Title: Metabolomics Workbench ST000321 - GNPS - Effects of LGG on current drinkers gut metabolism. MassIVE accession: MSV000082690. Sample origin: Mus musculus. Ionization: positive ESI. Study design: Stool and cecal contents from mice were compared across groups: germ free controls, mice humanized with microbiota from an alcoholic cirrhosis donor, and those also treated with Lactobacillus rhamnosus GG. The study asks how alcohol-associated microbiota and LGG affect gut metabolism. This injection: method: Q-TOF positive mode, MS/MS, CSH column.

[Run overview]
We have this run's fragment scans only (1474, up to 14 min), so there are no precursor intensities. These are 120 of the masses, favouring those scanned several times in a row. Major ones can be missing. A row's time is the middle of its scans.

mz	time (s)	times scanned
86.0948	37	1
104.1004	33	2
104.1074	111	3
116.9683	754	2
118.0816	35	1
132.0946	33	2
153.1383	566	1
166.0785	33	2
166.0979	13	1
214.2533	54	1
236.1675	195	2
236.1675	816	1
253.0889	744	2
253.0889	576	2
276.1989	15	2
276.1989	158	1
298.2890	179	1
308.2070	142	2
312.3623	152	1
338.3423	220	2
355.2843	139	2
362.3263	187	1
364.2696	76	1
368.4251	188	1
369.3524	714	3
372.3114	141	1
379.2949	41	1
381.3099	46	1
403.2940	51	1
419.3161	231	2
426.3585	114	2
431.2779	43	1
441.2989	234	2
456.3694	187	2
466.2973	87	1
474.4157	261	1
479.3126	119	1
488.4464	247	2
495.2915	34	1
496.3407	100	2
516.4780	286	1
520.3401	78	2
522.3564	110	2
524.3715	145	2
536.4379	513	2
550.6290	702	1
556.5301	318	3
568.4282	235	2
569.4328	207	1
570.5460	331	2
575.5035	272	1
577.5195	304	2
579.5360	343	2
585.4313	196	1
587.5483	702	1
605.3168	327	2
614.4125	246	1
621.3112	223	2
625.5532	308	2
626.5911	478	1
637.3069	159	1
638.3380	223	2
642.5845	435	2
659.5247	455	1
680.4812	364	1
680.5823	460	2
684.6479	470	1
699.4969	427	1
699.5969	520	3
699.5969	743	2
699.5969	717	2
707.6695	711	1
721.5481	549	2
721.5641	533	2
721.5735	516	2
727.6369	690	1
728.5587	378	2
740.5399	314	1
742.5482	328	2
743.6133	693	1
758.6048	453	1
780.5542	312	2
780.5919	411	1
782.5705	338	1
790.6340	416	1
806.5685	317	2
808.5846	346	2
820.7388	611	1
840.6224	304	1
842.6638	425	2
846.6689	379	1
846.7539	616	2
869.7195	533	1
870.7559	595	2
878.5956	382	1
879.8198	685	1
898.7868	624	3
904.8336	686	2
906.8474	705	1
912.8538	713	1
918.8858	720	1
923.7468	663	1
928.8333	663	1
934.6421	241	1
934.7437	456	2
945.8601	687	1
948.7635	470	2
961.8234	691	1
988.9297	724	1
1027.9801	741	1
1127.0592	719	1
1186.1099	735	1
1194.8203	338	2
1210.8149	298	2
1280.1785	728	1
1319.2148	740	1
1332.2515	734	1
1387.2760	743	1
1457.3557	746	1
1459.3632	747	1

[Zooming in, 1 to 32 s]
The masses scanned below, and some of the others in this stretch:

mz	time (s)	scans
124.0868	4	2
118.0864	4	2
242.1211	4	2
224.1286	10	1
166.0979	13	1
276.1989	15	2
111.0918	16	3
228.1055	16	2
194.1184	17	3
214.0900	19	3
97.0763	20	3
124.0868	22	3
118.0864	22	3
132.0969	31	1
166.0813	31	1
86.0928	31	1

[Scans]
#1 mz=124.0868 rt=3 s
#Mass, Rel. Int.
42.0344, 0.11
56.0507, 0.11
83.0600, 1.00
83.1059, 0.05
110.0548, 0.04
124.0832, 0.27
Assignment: The ion is C6H10N3+. Estimated probability 1.00.
Peak formulas, by exact mass:
- m/z 42.0344 C2H4N+ loss of C4H6N2
- m/z 83.0600 C4H7N2+ loss of C2H3N

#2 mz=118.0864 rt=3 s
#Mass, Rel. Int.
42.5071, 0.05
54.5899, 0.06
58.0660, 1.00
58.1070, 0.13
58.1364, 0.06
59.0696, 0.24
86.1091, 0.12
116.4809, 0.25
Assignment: The ion is C5H12NO2+.

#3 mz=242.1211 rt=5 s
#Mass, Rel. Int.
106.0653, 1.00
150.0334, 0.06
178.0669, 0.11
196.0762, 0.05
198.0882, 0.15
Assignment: C12H20NO2S+; most likely C12H19NO2S as [M+H]+. No structure assigned. A better scan would help confirm this. Estimated probability 0.90.
Peak formulas, by exact mass:
- m/z 106.0653 C7H8N+ loss of C5H12O2S

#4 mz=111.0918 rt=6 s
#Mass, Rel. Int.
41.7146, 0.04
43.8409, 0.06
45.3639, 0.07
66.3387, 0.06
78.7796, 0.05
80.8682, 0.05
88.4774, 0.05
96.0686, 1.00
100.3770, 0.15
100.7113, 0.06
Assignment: The ion is C6H11N2+. Estimated probability 0.98. Likely class: Azoles. A better scan would help confirm this.

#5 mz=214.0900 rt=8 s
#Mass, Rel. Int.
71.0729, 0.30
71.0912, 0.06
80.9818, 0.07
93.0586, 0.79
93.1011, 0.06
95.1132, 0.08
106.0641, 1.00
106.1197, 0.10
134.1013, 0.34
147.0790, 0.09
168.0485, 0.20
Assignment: Ion formula probably C10H16NO2S+. The call may need more than this one scan.

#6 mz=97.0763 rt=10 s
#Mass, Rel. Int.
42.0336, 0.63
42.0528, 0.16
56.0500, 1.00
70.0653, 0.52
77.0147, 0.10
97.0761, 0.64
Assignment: The ion is C5H9N2+. Estimated probability 1.00.
Peak formulas, by exact mass:
- m/z 42.0336 C2H4N+ loss of C3H5N
- m/z 56.0500 C3H6N+ loss of C2H3N
- m/z 70.0653 C4H8N+ loss of HCN
- m/z 97.0761 C5H9N2+ (precursor)

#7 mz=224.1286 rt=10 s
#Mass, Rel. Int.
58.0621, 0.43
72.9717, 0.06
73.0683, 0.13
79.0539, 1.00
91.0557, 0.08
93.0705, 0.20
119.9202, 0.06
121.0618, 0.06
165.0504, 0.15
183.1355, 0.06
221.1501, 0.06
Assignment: The ion is C12H18NO3+. Estimated probability 0.97.
Peak formulas, by exact mass:
- m/z 79.0539 C6H7+ loss of C6H11NO3
- m/z 93.0705 C7H9+ loss of C5H9NO3

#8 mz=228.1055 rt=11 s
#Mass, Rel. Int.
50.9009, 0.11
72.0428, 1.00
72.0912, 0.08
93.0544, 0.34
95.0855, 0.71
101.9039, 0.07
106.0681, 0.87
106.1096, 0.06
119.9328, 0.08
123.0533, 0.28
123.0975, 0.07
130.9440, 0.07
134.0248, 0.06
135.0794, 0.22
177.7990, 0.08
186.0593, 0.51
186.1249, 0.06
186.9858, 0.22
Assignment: The ion is C11H18NO2S+. A better scan would help confirm this.

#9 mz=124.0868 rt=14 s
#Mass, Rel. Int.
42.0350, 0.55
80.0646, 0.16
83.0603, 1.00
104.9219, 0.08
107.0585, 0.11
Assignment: The ion is C6H10N3+. Estimated probability 1.00. Likely class: Organonitrogen compounds.
Peak formulas, by exact mass:
- m/z 83.0603 C4H7N2+ loss of C2H3N

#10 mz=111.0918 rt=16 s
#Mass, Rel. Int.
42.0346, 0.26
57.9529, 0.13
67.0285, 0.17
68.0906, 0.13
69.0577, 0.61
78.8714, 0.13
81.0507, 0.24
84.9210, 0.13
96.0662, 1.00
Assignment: The ion is C6H11N2+. Much of the strong signal is not assigned to this ion.

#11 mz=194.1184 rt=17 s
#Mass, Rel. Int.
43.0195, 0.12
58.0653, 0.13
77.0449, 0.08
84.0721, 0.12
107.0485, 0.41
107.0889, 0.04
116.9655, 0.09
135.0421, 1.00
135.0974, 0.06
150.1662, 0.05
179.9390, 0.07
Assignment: The ion is C11H16NO2+. A better scan would help confirm this. Much of the strong signal is not assigned to this ion.

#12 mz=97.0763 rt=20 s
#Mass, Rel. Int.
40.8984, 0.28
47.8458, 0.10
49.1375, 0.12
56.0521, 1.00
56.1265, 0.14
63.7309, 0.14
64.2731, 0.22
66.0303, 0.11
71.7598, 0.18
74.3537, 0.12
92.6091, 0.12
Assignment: Ion formula probably C5H9N2+. A better scan would help confirm this. Much of the strong signal is not assigned to this ion.

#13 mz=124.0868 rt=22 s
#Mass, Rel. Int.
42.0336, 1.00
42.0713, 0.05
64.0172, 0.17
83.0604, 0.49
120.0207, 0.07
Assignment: The ion is C6H10N3+. Estimated probability 1.00.
Peak formulas, by exact mass:
- m/z 42.0336 C2H4N+ loss of C4H6N2
- m/z 64.0172 C4H2N+ loss of C2H8N2
- m/z 83.0604 C4H7N2+ loss of C2H3N

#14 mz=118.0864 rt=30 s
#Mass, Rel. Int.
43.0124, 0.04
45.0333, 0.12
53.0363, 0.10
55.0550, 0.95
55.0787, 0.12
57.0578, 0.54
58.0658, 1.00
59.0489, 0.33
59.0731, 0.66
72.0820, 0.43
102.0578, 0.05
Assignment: The ion is C5H12NO2+. Estimated probability 1.00.
Peak formulas, by exact mass:
- m/z 45.0333 C2H5O+ loss of C3H7NO
- m/z 55.0550 C4H7+ loss of CH5NO2
- m/z 58.0658 C3H8N+ loss of C2H4O2
- m/z 59.0489 C3H7O+ loss of C2H5NO

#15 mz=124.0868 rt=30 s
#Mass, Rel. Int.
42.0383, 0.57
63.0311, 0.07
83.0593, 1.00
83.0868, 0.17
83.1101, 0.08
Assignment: The ion is C6H10N3+. A better scan would help confirm this. Estimated probability 0.97.
Peak formulas, by exact mass:
- m/z 83.0593 C4H7N2+ loss of C2H3N

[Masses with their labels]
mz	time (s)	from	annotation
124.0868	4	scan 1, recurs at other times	C6H10N3+ (perhaps background, or a peak's tail)
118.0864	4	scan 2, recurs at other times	probably C5H12NO2+ (perhaps background, or a peak's tail)
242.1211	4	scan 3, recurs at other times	probably C12H19NO2S [M+H]+ (perhaps background, or a peak's tail)
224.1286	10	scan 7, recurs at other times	C12H18NO3+ (perhaps background, or a peak's tail)
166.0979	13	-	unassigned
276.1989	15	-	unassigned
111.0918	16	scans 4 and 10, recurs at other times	probably C6H11N2+ (perhaps background, or a peak's tail)
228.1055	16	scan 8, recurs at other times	probably C11H18NO2S+ (perhaps background, or a peak's tail)
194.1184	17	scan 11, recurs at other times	probably C11H16NO2+ (the spectrum may be mixed) (perhaps background, or a peak's tail)
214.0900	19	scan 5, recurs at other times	tentatively C10H16NO2S+ (perhaps background, or a peak's tail)
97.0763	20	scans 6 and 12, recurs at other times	C5H9N2+ (perhaps background, or a peak's tail)
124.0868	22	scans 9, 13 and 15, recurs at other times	C6H10N3+ (perhaps background, or a peak's tail)
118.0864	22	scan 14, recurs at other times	C5H12NO2+ (perhaps background, or a peak's tail)
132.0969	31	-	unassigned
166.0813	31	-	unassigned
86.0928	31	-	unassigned